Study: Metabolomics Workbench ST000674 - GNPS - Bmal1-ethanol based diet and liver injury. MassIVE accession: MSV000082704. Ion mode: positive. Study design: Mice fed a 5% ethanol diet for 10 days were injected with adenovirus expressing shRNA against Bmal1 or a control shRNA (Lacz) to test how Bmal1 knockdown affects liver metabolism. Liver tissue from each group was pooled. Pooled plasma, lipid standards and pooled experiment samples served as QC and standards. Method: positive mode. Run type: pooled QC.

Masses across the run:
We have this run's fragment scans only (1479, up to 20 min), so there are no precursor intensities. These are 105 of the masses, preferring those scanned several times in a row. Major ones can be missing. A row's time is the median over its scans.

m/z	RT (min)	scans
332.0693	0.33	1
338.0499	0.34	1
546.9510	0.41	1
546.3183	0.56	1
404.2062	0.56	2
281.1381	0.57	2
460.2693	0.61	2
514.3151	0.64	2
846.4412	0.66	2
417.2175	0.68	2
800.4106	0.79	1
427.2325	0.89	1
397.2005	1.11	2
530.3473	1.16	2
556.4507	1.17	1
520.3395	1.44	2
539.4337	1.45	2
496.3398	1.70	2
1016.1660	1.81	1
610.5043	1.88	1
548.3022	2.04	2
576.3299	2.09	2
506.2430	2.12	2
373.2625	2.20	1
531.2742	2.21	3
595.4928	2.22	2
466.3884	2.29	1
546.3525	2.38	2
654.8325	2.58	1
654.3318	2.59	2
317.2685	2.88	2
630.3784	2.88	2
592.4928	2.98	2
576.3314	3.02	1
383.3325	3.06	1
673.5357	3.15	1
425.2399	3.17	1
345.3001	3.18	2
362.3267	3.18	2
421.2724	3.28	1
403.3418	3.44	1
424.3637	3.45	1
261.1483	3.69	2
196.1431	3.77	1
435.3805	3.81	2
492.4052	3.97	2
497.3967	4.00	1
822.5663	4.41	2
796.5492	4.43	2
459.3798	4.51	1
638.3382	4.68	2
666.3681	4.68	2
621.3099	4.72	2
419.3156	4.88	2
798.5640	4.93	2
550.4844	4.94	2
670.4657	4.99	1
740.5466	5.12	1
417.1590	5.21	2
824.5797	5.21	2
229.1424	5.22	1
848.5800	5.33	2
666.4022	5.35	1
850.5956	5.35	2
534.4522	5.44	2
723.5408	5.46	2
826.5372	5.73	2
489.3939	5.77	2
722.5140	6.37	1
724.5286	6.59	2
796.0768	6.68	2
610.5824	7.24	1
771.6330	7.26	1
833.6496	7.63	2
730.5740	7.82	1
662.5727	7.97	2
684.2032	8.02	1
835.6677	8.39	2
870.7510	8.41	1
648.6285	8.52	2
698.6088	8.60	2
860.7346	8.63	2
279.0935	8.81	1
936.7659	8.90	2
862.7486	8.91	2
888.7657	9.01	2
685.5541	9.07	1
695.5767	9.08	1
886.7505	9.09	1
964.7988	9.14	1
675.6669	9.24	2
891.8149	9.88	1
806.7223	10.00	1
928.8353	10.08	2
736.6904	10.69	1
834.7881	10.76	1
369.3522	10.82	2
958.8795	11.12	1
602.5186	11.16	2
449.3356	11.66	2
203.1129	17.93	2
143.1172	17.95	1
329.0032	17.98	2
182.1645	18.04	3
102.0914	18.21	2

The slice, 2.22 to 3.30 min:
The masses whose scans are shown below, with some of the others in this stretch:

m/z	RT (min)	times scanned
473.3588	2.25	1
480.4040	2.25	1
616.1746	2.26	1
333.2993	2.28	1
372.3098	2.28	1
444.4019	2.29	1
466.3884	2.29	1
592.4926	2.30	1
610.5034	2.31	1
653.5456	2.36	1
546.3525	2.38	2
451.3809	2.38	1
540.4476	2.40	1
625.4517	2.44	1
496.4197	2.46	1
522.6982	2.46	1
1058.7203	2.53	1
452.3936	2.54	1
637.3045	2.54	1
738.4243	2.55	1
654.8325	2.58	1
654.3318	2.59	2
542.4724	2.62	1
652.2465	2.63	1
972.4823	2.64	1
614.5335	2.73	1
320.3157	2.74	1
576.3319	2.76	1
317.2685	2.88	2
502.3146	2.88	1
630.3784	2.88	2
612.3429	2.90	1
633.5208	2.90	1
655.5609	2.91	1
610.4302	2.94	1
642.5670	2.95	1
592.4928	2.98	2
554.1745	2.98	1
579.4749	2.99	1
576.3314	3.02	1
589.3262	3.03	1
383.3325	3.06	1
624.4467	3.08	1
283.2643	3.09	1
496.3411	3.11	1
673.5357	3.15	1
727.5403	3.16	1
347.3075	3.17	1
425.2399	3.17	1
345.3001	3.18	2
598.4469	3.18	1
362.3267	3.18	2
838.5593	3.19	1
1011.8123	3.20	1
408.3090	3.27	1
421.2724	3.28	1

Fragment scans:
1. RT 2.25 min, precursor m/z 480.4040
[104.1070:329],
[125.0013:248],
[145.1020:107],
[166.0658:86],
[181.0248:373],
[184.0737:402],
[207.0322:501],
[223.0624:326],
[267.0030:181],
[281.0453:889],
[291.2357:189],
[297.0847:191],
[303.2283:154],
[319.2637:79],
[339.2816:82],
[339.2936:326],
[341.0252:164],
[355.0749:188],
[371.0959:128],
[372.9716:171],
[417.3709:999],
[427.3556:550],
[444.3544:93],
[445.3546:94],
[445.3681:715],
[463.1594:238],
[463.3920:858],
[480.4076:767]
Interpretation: Losses from the precursor: H2O + NH3 to 445.3681. Fragments with one fitting formula: 145.1020 C11H13+, 104.1070 C5H14NO+. Commonly read as 104.1070 (choline), though other structures fit. No formula scored well. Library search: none.

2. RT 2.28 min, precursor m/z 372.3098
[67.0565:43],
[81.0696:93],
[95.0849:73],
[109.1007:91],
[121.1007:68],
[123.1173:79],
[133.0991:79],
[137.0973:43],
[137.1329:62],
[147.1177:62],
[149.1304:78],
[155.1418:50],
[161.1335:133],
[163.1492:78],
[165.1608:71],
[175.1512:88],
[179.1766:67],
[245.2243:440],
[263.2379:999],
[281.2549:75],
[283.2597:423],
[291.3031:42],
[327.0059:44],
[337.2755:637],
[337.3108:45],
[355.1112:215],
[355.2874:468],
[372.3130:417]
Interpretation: Lipid MG 18:2 (C21H38O4, [M+NH4]+); chains and positions are not fixed. Confidence 0.95.
Fragment ions: 81.0696 = C6H9+; 95.0849 = C7H11+; 109.1007 = C8H13+; 121.1007 = C9H13+; 123.1173 = C9H15+; 137.0973 = C9H13O+; 137.1329 = C10H17+; 147.1177 = C11H15+; 161.1335 = C12H17+; 163.1492 = C12H19+; 263.2379 = C18H31O+; 337.2755 = C21H37O3+ (loss of H2O + NH3); 355.2874 = C21H39O4+ (loss of NH3); 372.3130 = C21H42NO4+ (precursor)

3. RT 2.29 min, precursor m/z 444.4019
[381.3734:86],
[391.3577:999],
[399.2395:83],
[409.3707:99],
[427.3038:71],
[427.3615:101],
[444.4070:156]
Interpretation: Formula candidates: C26H54NO4+, score 0.31. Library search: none.

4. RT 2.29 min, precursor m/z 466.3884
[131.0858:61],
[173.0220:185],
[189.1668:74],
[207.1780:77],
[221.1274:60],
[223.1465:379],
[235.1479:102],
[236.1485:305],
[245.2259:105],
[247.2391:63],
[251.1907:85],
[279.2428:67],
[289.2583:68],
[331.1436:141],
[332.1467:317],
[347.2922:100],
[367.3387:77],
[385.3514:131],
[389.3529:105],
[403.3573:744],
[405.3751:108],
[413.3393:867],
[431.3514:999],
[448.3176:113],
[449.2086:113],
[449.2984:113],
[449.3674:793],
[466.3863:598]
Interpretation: Losses from the precursor: H2O + NH3 to 431.3514. Fragments with one fitting formula: 131.0858 C10H11+. No formula scored well. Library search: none.

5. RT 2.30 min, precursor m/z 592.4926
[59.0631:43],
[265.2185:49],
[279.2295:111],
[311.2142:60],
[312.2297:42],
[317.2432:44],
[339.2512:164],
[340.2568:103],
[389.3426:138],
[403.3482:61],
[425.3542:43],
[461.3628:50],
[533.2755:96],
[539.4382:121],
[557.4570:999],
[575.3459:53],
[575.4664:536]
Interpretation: Composition C36H66NO5+; not identified further. Another ion of the same compound would help confirm this. Confidence 0.93.
Fragment ions: 265.2185 = C17H29O2+; 389.3426 = C26H45O2+; 461.3628 = C29H49O4+; 557.4570 = C36H61O4+ (loss of H2O + NH3); 575.4664 = C36H63O5+ (loss of NH3)

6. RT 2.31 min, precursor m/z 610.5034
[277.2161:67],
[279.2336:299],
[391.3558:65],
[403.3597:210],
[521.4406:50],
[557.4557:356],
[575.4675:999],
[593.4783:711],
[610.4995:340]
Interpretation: C36H68NO6+; most likely C36H64O6 as [M+NH4]+. No structure assigned. Confidence 0.98.
Fragment ions: 277.2161 = C18H29O2+; 279.2336 = C18H31O2+; 391.3558 = C26H47O2+; 403.3597 = C27H47O2+; 521.4406 = C36H57O2+; 557.4557 = C36H61O4+ (loss of 2 H2O + NH3); 575.4675 = C36H63O5+ (loss of H2O + NH3); 593.4783 = C36H65O6+ (loss of NH3); 610.4995 = C36H68NO6+ (precursor)

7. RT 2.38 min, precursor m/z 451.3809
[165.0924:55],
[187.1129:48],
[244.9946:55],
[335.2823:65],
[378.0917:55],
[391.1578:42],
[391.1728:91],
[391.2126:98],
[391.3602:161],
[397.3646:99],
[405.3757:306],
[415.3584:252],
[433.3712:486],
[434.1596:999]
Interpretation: Losses from the precursor: H2O to 433.3712, 2 H2O to 415.3584, CH2O2 to 405.3757, C2H4O2 to 391.3602. No formula scored well. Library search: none.

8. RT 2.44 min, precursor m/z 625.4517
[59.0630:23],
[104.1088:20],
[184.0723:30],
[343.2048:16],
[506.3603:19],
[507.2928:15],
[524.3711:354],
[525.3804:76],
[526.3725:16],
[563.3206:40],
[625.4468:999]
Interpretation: Formula candidates: C32H65O11+, score 0.16. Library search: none.

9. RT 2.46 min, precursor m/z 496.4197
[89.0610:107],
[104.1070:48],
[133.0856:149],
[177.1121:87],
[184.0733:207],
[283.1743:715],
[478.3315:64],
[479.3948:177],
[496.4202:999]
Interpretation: C26H58NO7+; most likely C26H54O7 as [M+NH4]+. No structure assigned. Confidence 0.98. Likely class: Organooxygen compounds.
Fragment ions: 283.1743 = C12H27O7+; 479.3948 = C26H55O7+ (loss of NH3); 496.4202 = C26H58NO7+ (precursor)
Ranked candidates for C26H54O7 [M+NH4]+: 3,6,9,12,15,18-Hexaoxadotriacontan-1-ol, CCCCCCCCCCCCCCOCCOCCOCCOCCOCCOCCO: 0.48; CCCCCCCCCCCCC(C)OCCOCCOCCOCCOCCOCCO (in silico): 0.05; not listed: 0.47

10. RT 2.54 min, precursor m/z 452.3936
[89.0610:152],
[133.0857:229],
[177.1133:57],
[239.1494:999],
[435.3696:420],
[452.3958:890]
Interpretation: C24H54NO6+; most likely C24H50O6 as [M+NH4]+. No structure assigned. Confidence 0.98. Likely class: Organooxygen compounds.
Fragment ions: 239.1494 = C10H23O6+; 435.3696 = C24H51O6+ (loss of NH3); 452.3958 = C24H54NO6+ (precursor)
Ranked candidates for C24H50O6 [M+NH4]+: CCCCCCCCCCCCCCOCCOCCOCCOCCOCCO: 0.43; CCCCCCCCCCCCC(C)OCCOCCOCCOCCOCCO (in silico): 0.05; not listed: 0.52

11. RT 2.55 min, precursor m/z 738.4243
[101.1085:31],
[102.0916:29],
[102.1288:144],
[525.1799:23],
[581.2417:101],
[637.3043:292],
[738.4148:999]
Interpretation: Fragments with one fitting formula: 102.1288 C6H16N+, 101.1085 C5H13N2+. No formula scored well. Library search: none.

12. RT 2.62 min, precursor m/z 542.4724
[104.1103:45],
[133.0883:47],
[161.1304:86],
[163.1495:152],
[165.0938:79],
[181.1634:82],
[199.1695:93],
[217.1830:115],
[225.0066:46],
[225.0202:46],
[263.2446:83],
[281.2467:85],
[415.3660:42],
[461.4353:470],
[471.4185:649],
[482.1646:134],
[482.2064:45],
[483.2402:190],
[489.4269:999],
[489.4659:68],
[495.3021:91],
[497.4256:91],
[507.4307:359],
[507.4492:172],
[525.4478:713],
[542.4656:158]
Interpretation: Losses from the precursor: NH3 to 525.4478. Fragments with one fitting formula: 163.1495 C12H19+. No formula scored well. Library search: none.

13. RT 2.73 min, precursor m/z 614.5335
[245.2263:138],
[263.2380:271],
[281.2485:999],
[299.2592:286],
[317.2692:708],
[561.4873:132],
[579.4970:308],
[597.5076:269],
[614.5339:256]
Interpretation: C36H72NO6+; most likely C36H68O6 as [M+NH4]+. No structure assigned. Confidence 0.91.
Fragment ions: 245.2263 = C18H29+; 263.2380 = C18H31O+; 281.2485 = C18H33O2+; 299.2592 = C18H35O3+; 317.2692 = C18H37O4+; 561.4873 = C36H65O4+ (loss of 2 H2O + NH3); 579.4970 = C36H67O5+ (loss of H2O + NH3); 597.5076 = C36H69O6+ (loss of NH3); 614.5339 = C36H72NO6+ (precursor)

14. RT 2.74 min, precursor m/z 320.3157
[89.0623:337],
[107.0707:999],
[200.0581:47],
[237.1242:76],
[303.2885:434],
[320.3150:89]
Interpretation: Losses from the precursor: NH3 to 303.2885. Fragments with one fitting formula: 107.0707 C4H11O3+. No formula scored well. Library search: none.

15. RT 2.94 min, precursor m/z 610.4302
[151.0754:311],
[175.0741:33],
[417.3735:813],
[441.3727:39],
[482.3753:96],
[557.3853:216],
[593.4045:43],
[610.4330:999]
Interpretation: C34H60NO8+; most likely C34H56O8 as [M+NH4]+. No structure assigned. Confidence 1.00. Likely class: Prenol lipids.
Fragment ions: 151.0754 = C9H11O2+; 417.3735 = C28H49O2+; 441.3727 = C30H49O2+; 482.3753 = C32H50O3+•; 557.3853 = C34H53O6+ (loss of 2 H2O + NH3); 593.4045 = C34H57O8+ (loss of NH3); 610.4330 = C34H60NO8+ (precursor)
Ranked candidates for C34H56O8 [M+NH4]+: Cc1c(OC2OC(C(=O)O)C(O)C(O)C2O)cc2c(c1C)OC(C)(CCCC(C)CCCC(C)CCCC(C)C)CC2 (in silico): 0.19; not listed: 0.81

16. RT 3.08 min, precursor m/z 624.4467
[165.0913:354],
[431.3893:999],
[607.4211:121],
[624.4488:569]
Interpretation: C35H62NO8+; most likely C35H58O8 as [M+NH4]+. No structure assigned. Confidence 1.00. Likely class: Prenol lipids.
Fragment ions: 165.0913 = C10H13O2+; 431.3893 = C29H51O2+; 607.4211 = C35H59O8+ (loss of NH3); 624.4488 = C35H62NO8+ (precursor)
Ranked candidates for C35H58O8 [M+NH4]+: Cc1c(C)c2c(c(C)c1OC1OC(C(=O)O)C(O)C(O)C1O)CCC(C)(CCCC(C)CCCC(C)CCCC(C)C)O2 (in silico): 0.23; not listed: 0.77

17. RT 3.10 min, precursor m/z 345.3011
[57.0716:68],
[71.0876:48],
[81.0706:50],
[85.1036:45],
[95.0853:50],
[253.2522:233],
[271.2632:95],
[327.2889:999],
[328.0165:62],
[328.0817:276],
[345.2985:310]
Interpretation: Composition C20H41O4+; not identified further. Another ion of the same compound would help confirm this. Confidence 0.97.
Fragment ions: 81.0706 = C6H9+; 95.0853 = C7H11+; 253.2522 = C17H33O+ (loss of C3H8O3); 271.2632 = C17H35O2+ (loss of C3H6O2); 327.2889 = C20H39O3+ (loss of H2O); 345.2985 = C20H41O4+ (precursor)

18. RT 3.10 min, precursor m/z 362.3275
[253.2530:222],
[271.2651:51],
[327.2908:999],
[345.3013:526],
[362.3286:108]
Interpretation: Probably MG 17:0, C20H40O4, as [M+NH4]+. Confidence 0.83.
Fragment ions: 253.2530 = C17H33O+; 271.2651 = C17H35O2+ (loss of C3H9NO2); 327.2908 = C20H39O3+ (loss of H2O + NH3); 345.3013 = C20H41O4+ (loss of NH3); 362.3286 = C20H44NO4+ (precursor)

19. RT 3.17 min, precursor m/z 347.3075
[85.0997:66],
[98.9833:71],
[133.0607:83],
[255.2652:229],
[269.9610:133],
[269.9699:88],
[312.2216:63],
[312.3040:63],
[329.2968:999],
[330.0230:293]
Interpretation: Losses from the precursor: H2O to 329.2968. Formula candidates: C22H39N2O+, score 0.31. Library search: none.

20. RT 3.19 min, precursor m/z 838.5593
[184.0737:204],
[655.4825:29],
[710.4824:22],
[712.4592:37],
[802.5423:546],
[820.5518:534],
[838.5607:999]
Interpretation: Tentatively the lipid PC 38:6;O2 (C46H80NO10P, [M+H]+). Confidence 0.51.
Fragment ions: 184.0737 = C5H15NO4P+; 712.4592 = C38H67NO9P+; 802.5423 = C46H77NO8P+ (loss of 2 H2O); 820.5518 = C46H79NO9P+ (loss of H2O); 838.5607 = C46H81NO10P+ (precursor)

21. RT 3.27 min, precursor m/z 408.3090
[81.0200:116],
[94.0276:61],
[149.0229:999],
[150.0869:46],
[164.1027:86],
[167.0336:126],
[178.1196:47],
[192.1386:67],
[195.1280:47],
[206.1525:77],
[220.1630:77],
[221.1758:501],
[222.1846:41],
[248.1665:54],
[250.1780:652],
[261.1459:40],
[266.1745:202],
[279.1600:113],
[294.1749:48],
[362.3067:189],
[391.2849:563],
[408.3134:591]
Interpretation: Composition C24H42NO4+; not identified further. Confidence 0.99. Likely class: Benzene and substituted derivatives.
Fragment ions: 149.0229 = C8H5O3+; 167.0336 = C8H7O4+; 192.1386 = C12H18NO+; 221.1758 = C11H25O4+; 222.1846 = C14H24NO+; 248.1665 = C15H22NO2+; 266.1745 = C15H24NO3+; 279.1600 = C16H23O4+; 362.3067 = C23H40NO2+ (loss of CH2O2); 391.2849 = C24H39O4+ (loss of NH3); 408.3134 = C24H42NO4+ (precursor)

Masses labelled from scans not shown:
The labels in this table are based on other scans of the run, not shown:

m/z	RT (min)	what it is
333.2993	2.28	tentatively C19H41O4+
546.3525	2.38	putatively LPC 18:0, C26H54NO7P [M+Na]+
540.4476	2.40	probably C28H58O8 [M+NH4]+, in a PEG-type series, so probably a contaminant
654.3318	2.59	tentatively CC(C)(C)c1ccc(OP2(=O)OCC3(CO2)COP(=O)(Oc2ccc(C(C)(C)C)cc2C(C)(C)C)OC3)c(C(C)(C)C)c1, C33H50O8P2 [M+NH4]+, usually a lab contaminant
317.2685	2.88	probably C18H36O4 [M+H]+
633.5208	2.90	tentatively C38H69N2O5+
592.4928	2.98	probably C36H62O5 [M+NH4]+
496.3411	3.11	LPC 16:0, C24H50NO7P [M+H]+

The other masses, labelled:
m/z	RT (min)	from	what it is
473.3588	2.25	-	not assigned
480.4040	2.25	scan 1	not assigned
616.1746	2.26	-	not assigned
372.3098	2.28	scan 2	MG 18:2, C21H38O4 [M+NH4]+
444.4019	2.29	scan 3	not assigned
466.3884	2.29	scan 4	not assigned
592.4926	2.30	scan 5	probably C36H66NO5+
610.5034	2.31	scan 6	probably C36H64O6 [M+NH4]+
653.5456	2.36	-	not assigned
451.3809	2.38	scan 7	not assigned
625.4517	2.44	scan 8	not assigned
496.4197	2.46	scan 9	probably C26H54O7 [M+NH4]+, in a PEG-type series, so probably a contaminant
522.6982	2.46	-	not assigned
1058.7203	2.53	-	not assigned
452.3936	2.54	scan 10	probably C24H50O6 [M+NH4]+, in a PEG-type series, so probably a contaminant
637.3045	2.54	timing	probably [M+H]+ of the molecule that gives 654.3318 (C33H50O8P2), usually a lab contaminant
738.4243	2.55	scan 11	not assigned
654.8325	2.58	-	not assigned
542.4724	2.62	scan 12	not assigned
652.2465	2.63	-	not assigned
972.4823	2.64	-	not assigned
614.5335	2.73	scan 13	probably C36H68O6 [M+NH4]+
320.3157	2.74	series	likely a PEG-type polymer or detergent, in a series 44.026 Da apart in neutral mass
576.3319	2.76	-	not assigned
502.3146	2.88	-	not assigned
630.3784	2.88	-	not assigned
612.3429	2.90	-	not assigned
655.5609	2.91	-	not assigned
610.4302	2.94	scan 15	probably C34H56O8 [M+NH4]+
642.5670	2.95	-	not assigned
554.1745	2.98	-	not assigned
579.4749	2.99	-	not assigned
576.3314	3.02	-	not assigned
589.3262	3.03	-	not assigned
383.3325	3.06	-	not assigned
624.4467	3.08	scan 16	probably C35H58O8 [M+NH4]+
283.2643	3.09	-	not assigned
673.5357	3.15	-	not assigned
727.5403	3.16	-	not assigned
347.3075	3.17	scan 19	not assigned
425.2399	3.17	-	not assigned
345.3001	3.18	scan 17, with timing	probably [M+H]+ of the molecule that gives 362.3267 (likely MG 17:0)
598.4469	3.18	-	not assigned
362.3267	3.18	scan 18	likely MG 17:0, C20H40O4 [M+NH4]+
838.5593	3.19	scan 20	tentatively PC 38:6;O2, C46H80NO10P [M+H]+
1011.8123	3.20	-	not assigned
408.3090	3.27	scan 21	C24H42NO4+
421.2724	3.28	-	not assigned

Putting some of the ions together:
- At 2.59 min, 2 masses probably come from one molecule, tentatively CC(C)(C)c1ccc(OP2(=O)OCC3(CO2)COP(=O)(Oc2ccc(C(C)(C)C)cc2C(C)(C)C)OC3)c(C(C)(C)C)c1 (C33H50O8P2), usually a lab contaminant: 654.3318 [M+NH4]+ and 637.3045 [M+H]+.
- At 3.18 min, 2 masses probably come from one molecule, likely MG 17:0 (C20H40O4): 362.3267 [M+NH4]+ and 345.3001 [M+H]+.